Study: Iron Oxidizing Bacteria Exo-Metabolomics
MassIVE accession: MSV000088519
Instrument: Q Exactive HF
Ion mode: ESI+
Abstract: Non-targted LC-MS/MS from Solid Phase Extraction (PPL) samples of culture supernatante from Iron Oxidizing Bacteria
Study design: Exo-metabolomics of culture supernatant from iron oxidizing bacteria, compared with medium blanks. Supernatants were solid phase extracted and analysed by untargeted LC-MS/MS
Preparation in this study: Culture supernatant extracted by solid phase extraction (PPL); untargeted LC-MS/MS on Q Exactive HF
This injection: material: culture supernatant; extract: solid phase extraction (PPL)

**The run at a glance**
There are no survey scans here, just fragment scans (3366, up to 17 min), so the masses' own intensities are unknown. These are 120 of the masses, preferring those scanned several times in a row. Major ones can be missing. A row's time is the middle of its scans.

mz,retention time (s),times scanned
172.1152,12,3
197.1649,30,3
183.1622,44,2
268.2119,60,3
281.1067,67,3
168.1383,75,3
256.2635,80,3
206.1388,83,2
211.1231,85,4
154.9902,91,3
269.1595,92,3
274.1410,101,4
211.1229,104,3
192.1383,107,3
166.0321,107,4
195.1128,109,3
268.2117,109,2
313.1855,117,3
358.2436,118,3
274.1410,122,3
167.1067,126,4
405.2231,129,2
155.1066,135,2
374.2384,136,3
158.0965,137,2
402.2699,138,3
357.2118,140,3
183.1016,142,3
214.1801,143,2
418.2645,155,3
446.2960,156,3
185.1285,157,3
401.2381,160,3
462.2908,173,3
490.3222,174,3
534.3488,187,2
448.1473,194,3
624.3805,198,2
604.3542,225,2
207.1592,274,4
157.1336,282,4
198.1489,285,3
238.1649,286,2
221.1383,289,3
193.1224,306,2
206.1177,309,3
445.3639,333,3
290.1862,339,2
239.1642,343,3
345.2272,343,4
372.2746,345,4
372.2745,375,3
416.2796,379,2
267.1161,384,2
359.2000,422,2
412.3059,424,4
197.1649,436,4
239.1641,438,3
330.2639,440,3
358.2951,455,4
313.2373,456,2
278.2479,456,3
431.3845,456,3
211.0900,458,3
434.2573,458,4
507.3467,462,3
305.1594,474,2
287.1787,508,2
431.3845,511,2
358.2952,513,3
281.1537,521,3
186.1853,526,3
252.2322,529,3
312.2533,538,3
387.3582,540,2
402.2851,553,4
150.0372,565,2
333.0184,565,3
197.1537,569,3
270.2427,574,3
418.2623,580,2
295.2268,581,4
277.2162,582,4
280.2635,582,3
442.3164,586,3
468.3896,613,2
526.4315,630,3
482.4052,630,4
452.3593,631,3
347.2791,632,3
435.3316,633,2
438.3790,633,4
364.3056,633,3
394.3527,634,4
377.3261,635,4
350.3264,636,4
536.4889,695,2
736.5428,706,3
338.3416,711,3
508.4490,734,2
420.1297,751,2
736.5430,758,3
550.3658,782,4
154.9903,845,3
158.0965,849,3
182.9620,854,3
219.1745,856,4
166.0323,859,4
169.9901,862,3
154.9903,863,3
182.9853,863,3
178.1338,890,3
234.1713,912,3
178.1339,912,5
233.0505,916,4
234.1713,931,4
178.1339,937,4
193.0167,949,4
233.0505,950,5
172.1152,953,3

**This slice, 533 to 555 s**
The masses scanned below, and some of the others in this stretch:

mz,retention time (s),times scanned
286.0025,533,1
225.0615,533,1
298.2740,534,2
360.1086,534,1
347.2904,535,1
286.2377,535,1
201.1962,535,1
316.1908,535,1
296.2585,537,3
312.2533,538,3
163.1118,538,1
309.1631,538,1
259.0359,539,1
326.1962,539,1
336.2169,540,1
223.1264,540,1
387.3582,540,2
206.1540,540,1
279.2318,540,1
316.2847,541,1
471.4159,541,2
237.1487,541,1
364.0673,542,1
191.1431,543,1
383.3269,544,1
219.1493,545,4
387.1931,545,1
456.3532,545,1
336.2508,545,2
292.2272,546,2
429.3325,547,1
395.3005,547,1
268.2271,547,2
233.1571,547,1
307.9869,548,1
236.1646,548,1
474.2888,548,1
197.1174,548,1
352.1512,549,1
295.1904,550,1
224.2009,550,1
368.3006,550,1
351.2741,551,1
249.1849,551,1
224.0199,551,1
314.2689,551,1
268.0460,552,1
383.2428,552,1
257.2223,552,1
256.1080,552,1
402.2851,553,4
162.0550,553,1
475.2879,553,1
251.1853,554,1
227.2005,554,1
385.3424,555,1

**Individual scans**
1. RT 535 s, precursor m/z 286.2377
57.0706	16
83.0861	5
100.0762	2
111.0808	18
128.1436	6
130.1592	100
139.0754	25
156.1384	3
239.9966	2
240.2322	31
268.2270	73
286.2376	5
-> C16H32NO3+; most likely C16H31NO3 as [M+H]+. No structure assigned. Confidence 0.99.
Candidates for C16H31NO3 [M+H]+, with the chance of each: CCCCN(CCCC)C(=O)CCCCCCC(=O)O (in silico): 14% | 8-(octylamino)-8-oxooctanoic acid, CCCCCCCCNC(=O)CCCCCCC(=O)O: 5% | other: 81%
Peaks: 57.0706: C4H9+ | 83.0861: C6H11+ | 111.0808: C7H11O+ loss of C9H21NO2 | 128.1436: C8H18N+ loss of C8H14O3 | 130.1592: C8H20N+ loss of C8H12O3 | 139.0754: C8H11O2+ | 240.2322: C15H30NO+ loss of CH2O2 | 268.2270: C16H30NO2+ loss of H2O | 286.2376: C16H32NO3+ (precursor)

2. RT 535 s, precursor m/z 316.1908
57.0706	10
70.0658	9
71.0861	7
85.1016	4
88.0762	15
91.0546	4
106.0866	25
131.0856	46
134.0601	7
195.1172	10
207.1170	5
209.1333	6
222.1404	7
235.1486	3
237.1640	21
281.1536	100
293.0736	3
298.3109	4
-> The ion is C19H26NO3+. Confidence 1.00.
Peaks: 57.0706: C4H9+ | 71.0861: C5H11+ | 91.0546: C7H7+ | 131.0856: C10H11+ loss of C9H15NO3 | 195.1172: C15H15+ loss of C4H11NO3 | 207.1170: C16H15+ | 209.1333: C16H17+ loss of C3H9NO3 | 237.1640: C18H21+ loss of CH5NO3 | 281.1536: C19H21O2+ loss of H2O + NH3

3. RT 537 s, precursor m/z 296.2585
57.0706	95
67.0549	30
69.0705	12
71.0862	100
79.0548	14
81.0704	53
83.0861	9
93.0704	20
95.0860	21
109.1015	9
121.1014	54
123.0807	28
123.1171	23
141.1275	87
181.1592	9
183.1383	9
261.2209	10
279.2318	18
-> C18H34NO2+; most likely C18H30O2 as [M+NH4]+. No structure assigned. Confidence 0.71.
Peaks: 57.0706: C4H9+ | 67.0549: C5H7+ | 69.0705: C5H9+ | 71.0862: C5H11+ | 79.0548: C6H7+ | 81.0704: C6H9+ | 83.0861: C6H11+ | 93.0704: C7H9+ | 95.0860: C7H11+ | 109.1015: C8H13+ loss of C10H21NO2 | 121.1014: C9H13+ loss of C9H21NO2 | 123.0807: C8H11O+ loss of C10H23NO | 123.1171: C9H15+ loss of C9H19NO2 | 141.1275: C9H17O+ loss of C9H17NO | 181.1592: C12H21O+ loss of C6H13NO | 183.1383: C11H19O2+ loss of C7H15N | 279.2318: C18H31O2+ loss of NH3

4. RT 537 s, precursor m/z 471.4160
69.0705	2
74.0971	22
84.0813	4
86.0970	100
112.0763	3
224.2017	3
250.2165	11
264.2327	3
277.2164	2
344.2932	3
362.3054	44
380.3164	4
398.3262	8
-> Small ions: 86.0970 C5H12N+, 74.0971 C4H12N+. Possible markers: 86.0970 (leucine or isoleucine immonium). Candidate ion formulas, none certain: C27H55N2O4+ 0.27.

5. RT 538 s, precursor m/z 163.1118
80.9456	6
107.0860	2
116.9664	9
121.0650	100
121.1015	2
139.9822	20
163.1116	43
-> C11H15O+; most likely C11H14O as [M+H]+. No structure assigned. Confidence 0.90.
Candidates for C11H14O [M+H]+, with the chance of each: 4'-Isopropylacetophenone, CC(=O)c1ccc(C(C)C)cc1: 44% | other: 56%
Peaks: 121.0650: C8H9O+ loss of C3H6 | 163.1116: C11H15O+ (precursor)

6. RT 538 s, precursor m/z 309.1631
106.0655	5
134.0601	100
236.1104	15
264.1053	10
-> Losses from the precursor: C2H7N to 264.1053. Candidate ion formulas, none certain: C16H25N2O2S+ 0.87. Top candidate: [M+H]+ of C16H24N2O2S. Under C16H25N2O2S+: assigned ions: 264.1053 C14H18NO2S+, 236.1104 C13H18NOS+, 134.0601 C8H8NO+, 106.0655 C7H8N+.

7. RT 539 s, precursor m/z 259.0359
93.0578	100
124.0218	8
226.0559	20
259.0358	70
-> C13H11N2S2+; most likely C13H10N2S2 as [M+H]+. No structure assigned. Confidence 0.73.
Candidates for C13H10N2S2 [M+H]+, with the chance of each: 4-(1,3-benzothiazol-2-ylsulfanyl)aniline, Nc1ccc(Sc2nc3ccccc3s2)cc1: 10% | other: 90%
Peaks: 93.0578: C6H7N+• | 124.0218: C6H6NS+ loss of C7H5NS | 226.0559: C13H10N2S+• | 259.0358: C13H11N2S2+ (precursor)

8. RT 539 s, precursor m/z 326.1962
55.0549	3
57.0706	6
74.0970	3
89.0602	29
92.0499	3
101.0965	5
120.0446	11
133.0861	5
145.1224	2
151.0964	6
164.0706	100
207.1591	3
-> The ion is C17H28NO5+. Confidence 0.99.
Peaks: 57.0706: C4H9+ | 101.0965: C6H13O+ | 120.0446: C7H6NO+ | 151.0964: C6H15O4+ loss of C11H13NO | 164.0706: C9H10NO2+ loss of C8H18O3

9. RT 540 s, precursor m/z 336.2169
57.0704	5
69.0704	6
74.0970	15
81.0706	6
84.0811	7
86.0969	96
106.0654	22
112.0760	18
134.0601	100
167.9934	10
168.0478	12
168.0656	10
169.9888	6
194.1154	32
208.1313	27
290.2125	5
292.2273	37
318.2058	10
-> The ion is C19H30NO4+. Confidence 0.99.
Peaks: 57.0704: C4H9+ | 69.0704: C5H9+ | 74.0970: C4H12N+ | 81.0706: C6H9+ | 84.0811: C5H10N+ | 86.0969: C5H12N+ | 106.0654: C7H8N+ | 112.0760: C6H10NO+ | 134.0601: C8H8NO+ | 168.0656: C8H10NO3+ loss of C11H20O | 290.2125: C18H28NO2+ loss of CH2O2 | 292.2273: C18H30NO2+ loss of CO2

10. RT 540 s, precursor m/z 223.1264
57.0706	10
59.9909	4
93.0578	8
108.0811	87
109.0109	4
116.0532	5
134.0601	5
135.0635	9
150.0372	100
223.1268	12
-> C12H19N2S+; most likely C12H18N2S as [M+H]+. No structure assigned. Confidence 0.99.
Candidates for C12H18N2S [M+H]+, with the chance of each: 1-methyl-3-(2-methylpropyl)-1-phenylthiourea, CC(C)CNC(=S)N(C)c1ccccc1: 10% | 3-butyl-1-methyl-1-phenylthiourea, CCCCNC(=S)N(C)c1ccccc1: 5% | other: 85%
Peaks: 57.0706: C4H9+ loss of C8H10N2S | 59.9909: CH2NS+ loss of C11H17N | 108.0811: C7H10N+ loss of C5H9NS | 109.0109: C6H5S+ loss of C6H14N2 | 116.0532: C5H10NS+ loss of C7H9N | 150.0372: C8H8NS+ loss of C4H11N | 223.1268: C12H19N2S+ (precursor)

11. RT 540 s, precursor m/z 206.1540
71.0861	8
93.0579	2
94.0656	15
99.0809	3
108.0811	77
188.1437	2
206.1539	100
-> C13H20NO+; most likely C13H19NO as [M+H]+. No structure assigned. Confidence 0.94.
Candidates for C13H19NO [M+H]+, with the chance of each: 3-methyl-N-(4-methylphenyl)pentanamide, CCC(C)CC(=O)Nc1ccc(C)cc1: 35% | 2,3-dimethyl-N-(4-methylphenyl)butanamide, Cc1ccc(NC(=O)C(C)C(C)C)cc1: 11% | N-(4-methylphenyl)hexanamide, CCCCCC(=O)Nc1ccc(C)cc1: 8% | CCCCc1ccc(NC(C)=O)c(C)c1: 4% | 4-methyl-N-(4-methylphenyl)pentanamide, Cc1ccc(NC(=O)CCC(C)C)cc1: 3% | other: 39%
Peaks: 71.0861: C5H11+ loss of C8H9NO | 94.0656: C6H8N+ loss of C7H12O | 108.0811: C7H10N+ loss of C6H10O | 206.1539: C13H20NO+ (precursor)

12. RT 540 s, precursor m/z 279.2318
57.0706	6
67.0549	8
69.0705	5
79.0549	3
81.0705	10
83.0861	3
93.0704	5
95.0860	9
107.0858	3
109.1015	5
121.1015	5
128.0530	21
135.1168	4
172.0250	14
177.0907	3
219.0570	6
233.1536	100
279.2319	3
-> The ion is C18H31O2+. Much of the strong signal is not assigned to this ion.

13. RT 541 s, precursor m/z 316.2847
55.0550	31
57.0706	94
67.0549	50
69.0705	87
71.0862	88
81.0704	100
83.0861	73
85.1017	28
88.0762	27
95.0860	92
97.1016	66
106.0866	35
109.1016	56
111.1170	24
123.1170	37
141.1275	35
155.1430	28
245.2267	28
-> The ion is C18H38NO3+. Confidence 1.00.
Peaks: 55.0550: C4H7+ | 57.0706: C4H9+ | 67.0549: C5H7+ | 69.0705: C5H9+ | 71.0862: C5H11+ | 81.0704: C6H9+ | 83.0861: C6H11+ | 85.1017: C6H13+ | 95.0860: C7H11+ | 97.1016: C7H13+ | 109.1016: C8H13+ | 111.1170: C8H15+ | 123.1170: C9H15+ | 141.1275: C9H17O+ loss of C9H21NO2 | 155.1430: C10H19O+ loss of C8H19NO2 | 245.2267: C18H29+

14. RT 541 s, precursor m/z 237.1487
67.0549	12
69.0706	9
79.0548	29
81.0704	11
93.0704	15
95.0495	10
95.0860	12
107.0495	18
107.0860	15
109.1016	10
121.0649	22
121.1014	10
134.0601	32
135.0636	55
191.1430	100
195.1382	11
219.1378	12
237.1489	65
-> The ion is C14H21O3+. Confidence 1.00.
Peaks: 67.0549: C5H7+ loss of C9H14O3 | 69.0706: C5H9+ loss of C9H12O3 | 79.0548: C6H7+ loss of C8H14O3 | 81.0704: C6H9+ loss of C8H12O3 | 93.0704: C7H9+ loss of C7H12O3 | 95.0495: C6H7O+ loss of C8H14O2 | 95.0860: C7H11+ loss of C7H10O3 | 107.0495: C7H7O+ loss of C7H14O2 | 107.0860: C8H11+ loss of C6H10O3 | 109.1016: C8H13+ loss of C6H8O3 | 121.0649: C8H9O+ loss of C6H12O2 | 121.1014: C9H13+ loss of C5H8O3 | 191.1430: C13H19O+ loss of CH2O2 | 195.1382: C12H19O2+ loss of C2H2O | 219.1378: C14H19O2+ loss of H2O | 237.1489: C14H21O3+ (precursor)

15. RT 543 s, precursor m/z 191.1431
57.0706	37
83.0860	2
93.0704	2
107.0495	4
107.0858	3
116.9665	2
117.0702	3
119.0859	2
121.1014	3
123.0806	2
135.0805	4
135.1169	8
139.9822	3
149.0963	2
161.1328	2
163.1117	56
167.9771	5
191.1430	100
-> The ion is C13H19O+. Confidence 1.00.
Peaks: 57.0706: C4H9+ loss of C9H10O | 107.0495: C7H7O+ loss of C6H12 | 107.0858: C8H11+ loss of C5H8O | 117.0702: C9H9+ loss of C4H10O | 121.1014: C9H13+ loss of C4H6O | 135.0805: C9H11O+ loss of C4H8 | 135.1169: C10H15+ loss of C3H4O | 163.1117: C11H15O+ loss of C2H4 | 191.1430: C13H19O+ (precursor)

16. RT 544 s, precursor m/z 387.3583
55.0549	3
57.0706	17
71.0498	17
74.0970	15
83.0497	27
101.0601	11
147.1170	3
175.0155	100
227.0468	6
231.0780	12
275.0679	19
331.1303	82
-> Small ions: 101.0601 C5H9O2+, 83.0497 C5H7O+, 74.0970 C4H12N+, 71.0498 C4H7O+.

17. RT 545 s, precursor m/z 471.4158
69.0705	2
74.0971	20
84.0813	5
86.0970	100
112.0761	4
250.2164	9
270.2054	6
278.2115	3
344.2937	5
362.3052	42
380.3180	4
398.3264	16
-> Small ions: 86.0970 C5H12N+, 74.0971 C4H12N+. Possible markers: 86.0970 (leucine or isoleucine immonium).

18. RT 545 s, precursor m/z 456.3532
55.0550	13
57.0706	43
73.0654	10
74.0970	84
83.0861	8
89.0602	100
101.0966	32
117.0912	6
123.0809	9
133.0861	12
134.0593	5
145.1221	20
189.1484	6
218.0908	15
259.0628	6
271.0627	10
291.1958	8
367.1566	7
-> The ion is C22H50NO8+. Confidence 0.99.
Peaks: 55.0550: C4H7+ | 57.0706: C4H9+ | 73.0654: C4H9O+ | 83.0861: C6H11+ | 89.0602: C4H9O2+ | 101.0966: C6H13O+ | 117.0912: C6H13O2+ | 123.0809: C8H11O+ | 133.0861: C6H13O3+ | 145.1221: C8H17O2+ | 189.1484: C10H21O3+

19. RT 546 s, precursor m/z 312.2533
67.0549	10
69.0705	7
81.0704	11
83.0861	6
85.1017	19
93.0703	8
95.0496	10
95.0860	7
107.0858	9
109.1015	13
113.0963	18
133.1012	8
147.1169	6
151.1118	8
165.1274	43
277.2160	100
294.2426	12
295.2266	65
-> Level 3: related to the [M+NH4]+ ion of 5-(1,2,4a,5-tetramethyl-7-oxo-3,4,8,8a-tetrahydro-2H-naphthalen-1-yl)-3-methylpentanoic acid, CC1=CC(=O)CC2C1(C)CCC(C)C2(C)CCC(C)CC(=O)O, with -C2H2 (-26.0157 Da). That gives C18H30O3 ([M+NH4]+). The formula is firmer than the structure.
Peaks: 67.0549: C5H7+ | 69.0705: C5H9+ | 81.0704: C6H9+ | 83.0861: C6H11+ | 93.0703: C7H9+ | 95.0860: C7H11+ | 107.0858: C8H11+ | 109.1015: C8H13+ | 133.1012: C10H13+ | 147.1169: C11H15+ | 151.1118: C10H15O+ loss of C8H19NO2 | 165.1274: C11H17O+ loss of C7H17NO2 | 277.2160: C18H29O2+ loss of H2O + NH3 | 295.2266: C18H31O3+ loss of NH3

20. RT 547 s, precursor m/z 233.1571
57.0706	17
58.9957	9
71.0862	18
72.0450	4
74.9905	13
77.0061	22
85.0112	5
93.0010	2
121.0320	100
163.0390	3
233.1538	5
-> The ion is C12H25O2S+. Confidence 0.93.
Peaks: 57.0706: C4H9+ loss of C8H16O2S | 58.9957: C2H3S+ loss of C10H22O2 | 71.0862: C5H11+ loss of C7H14O2S | 74.9905: C2H3OS+ loss of C10H22O | 77.0061: C2H5OS+ loss of C10H20O | 85.0112: C4H5S+ | 121.0320: C4H9O2S+ loss of C8H16

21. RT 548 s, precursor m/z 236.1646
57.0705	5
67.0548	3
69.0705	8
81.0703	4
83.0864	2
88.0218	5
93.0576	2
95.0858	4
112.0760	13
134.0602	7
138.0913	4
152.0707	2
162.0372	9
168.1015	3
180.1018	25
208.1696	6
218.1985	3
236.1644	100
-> C14H22NO2+; most likely C14H21NO2 as [M+H]+. No structure assigned. Confidence 0.76.
Peaks: 57.0705: C4H9+ loss of C10H13NO2 | 67.0548: C5H7+ loss of C9H15NO2 | 69.0705: C5H9+ loss of C9H13NO2 | 81.0703: C6H9+ loss of C8H13NO2 | 83.0864: C6H11+ loss of C8H11NO2 | 95.0858: C7H11+ loss of C7H11NO2 | 112.0760: C6H10NO+ loss of C8H12O | 134.0602: C8H8NO+ loss of C6H14O | 138.0913: C8H12NO+ loss of C6H10O | 152.0707: C8H10NO2+ loss of C6H12 | 168.1015: C9H14NO2+ loss of C5H8 | 180.1018: C10H14NO2+ loss of C4H8 | 208.1696: C13H22NO+ loss of CO | 236.1644: C14H22NO2+ (precursor)

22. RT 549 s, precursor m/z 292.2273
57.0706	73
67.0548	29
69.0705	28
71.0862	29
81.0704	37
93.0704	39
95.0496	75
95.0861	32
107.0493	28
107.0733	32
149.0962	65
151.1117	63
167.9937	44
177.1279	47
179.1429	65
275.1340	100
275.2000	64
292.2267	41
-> Best ion formula, uncertain: C18H30NO2+. Confidence 0.86.
Peaks: 57.0706: C4H9+ | 67.0548: C5H7+ | 69.0705: C5H9+ | 71.0862: C5H11+ | 81.0704: C6H9+ | 93.0704: C7H9+ loss of C11H21NO2 | 95.0496: C6H7O+ loss of C12H23NO | 95.0861: C7H11+ loss of C11H19NO2 | 107.0493: C7H7O+ loss of C11H23NO | 107.0733: C7H9N+• | 149.0962: C10H13O+ loss of C8H17NO | 151.1117: C10H15O+ loss of C8H15NO | 177.1279: C12H17O+ loss of C6H13NO | 179.1429: C12H19O+ loss of C6H11NO | 292.2267: C18H30NO2+ (precursor)

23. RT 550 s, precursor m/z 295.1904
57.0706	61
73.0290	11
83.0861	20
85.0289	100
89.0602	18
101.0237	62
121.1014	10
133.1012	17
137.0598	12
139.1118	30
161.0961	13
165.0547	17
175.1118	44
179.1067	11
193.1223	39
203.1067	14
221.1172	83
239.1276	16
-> C17H27O4+; most likely C17H26O4 as [M+H]+. No structure assigned. Confidence 0.88.
Peaks: 57.0706: C4H9+ | 73.0290: C3H5O2+ | 83.0861: C6H11+ | 85.0289: C4H5O2+ | 101.0237: C4H5O3+ loss of C13H22O | 121.1014: C9H13+ loss of C8H14O4 | 133.1012: C10H13+ loss of C7H14O4 | 137.0598: C8H9O2+ loss of C9H18O2 | 139.1118: C9H15O+ loss of C8H12O3 | 161.0961: C11H13O+ loss of C6H14O3 | 165.0547: C9H9O3+ loss of C8H18O | 175.1118: C12H15O+ loss of C5H12O3 | 179.1067: C11H15O2+ loss of C6H12O2 | 193.1223: C12H17O2+ loss of C5H10O2 | 221.1172: C13H17O3+ loss of C4H10O | 239.1276: C13H19O4+ loss of C4H8

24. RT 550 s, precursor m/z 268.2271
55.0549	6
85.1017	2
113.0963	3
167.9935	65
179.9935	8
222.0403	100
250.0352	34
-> Best ion formula, uncertain: C16H30NO2+. Much of the strong signal is not assigned to this ion.

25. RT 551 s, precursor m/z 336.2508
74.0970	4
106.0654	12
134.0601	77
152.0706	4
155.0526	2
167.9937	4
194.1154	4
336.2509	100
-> Best ion formula, uncertain: C18H35NNaO3+. This ion alone may not settle the call.

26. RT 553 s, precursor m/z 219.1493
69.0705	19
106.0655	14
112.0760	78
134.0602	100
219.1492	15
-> C13H19N2O+; most likely C13H18N2O as [M+H]+. No structure assigned. Confidence 0.96.
Candidates for C13H18N2O [M+H]+, with the chance of each: N-methyl-N-phenylpiperidine-1-carboxamide, CN(C(=O)N1CCCCC1)c1ccccc1: 16% | other: 84%
Peaks: 69.0705: C5H9+ loss of C8H10N2O | 106.0655: C7H8N+ loss of C6H11NO | 112.0760: C6H10NO+ loss of C7H9N | 134.0602: C8H8NO+ loss of C5H11N | 219.1492: C13H19N2O+ (precursor)

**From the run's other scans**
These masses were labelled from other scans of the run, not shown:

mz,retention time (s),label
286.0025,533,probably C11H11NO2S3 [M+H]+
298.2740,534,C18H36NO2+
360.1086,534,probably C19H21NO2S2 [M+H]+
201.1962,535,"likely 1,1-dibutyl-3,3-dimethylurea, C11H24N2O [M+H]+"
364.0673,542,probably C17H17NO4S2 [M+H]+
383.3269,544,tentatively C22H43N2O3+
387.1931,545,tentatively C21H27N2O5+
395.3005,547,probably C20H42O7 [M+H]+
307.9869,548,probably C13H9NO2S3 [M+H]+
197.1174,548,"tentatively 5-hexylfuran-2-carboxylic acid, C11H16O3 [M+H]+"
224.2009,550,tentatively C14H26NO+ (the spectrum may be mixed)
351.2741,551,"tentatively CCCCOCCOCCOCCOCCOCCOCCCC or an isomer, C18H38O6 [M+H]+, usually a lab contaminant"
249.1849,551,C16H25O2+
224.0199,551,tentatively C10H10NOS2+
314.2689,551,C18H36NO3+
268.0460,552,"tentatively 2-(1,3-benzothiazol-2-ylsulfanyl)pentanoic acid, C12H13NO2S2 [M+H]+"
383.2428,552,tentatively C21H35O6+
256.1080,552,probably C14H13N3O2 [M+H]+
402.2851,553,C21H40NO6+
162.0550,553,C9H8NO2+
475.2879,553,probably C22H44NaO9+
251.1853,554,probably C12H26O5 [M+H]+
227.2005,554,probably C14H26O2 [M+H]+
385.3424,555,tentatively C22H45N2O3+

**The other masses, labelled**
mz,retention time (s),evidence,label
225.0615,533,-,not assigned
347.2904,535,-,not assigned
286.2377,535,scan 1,probably C16H31NO3 [M+H]+
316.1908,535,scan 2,C19H26NO3+
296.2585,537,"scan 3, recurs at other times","probably C18H30O2 [M+NH4]+ (perhaps background, or a peak's tail)"
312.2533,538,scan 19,probably C18H30O3 [M+NH4]+
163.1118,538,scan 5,probably C11H14O [M+H]+
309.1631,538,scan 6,not assigned
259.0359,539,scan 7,probably C13H10N2S2 [M+H]+
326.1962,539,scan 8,C17H28NO5+
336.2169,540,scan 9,C19H30NO4+
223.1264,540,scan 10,probably C12H18N2S [M+H]+
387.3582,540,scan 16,not assigned
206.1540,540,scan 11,probably C13H19NO [M+H]+
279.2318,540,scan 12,probably C18H31O2+ (the spectrum may be mixed)
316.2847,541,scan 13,C18H38NO3+
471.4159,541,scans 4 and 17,not assigned
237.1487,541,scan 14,C14H21O3+
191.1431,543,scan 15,C13H19O+
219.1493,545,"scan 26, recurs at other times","probably C13H18N2O [M+H]+ (perhaps background, or a peak's tail)"
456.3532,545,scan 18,C22H50NO8+
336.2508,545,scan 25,tentatively C18H35NNaO3+
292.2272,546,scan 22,tentatively C18H30NO2+
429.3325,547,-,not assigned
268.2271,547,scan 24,tentatively C16H30NO2+ (the spectrum may be mixed)
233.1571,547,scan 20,C12H25O2S+
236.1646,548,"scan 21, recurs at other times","probably C14H21NO2 [M+H]+ (perhaps background, or a peak's tail)"
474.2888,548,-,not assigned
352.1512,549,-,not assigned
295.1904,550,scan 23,probably C17H26O4 [M+H]+
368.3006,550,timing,"probably [M+NH4]+ of the molecule that gives 351.2741 (tentatively CCCCOCCOCCOCCOCCOCCOCCCC or an isomer), usually a lab contaminant"
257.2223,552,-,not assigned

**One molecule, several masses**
- At 551 s, 2 masses probably come from one molecule, tentatively CCCCOCCOCCOCCOCCOCCOCCCC or an isomer (C18H38O6), usually a lab contaminant: 351.2741 [M+H]+ and 368.3006 [M+NH4]+.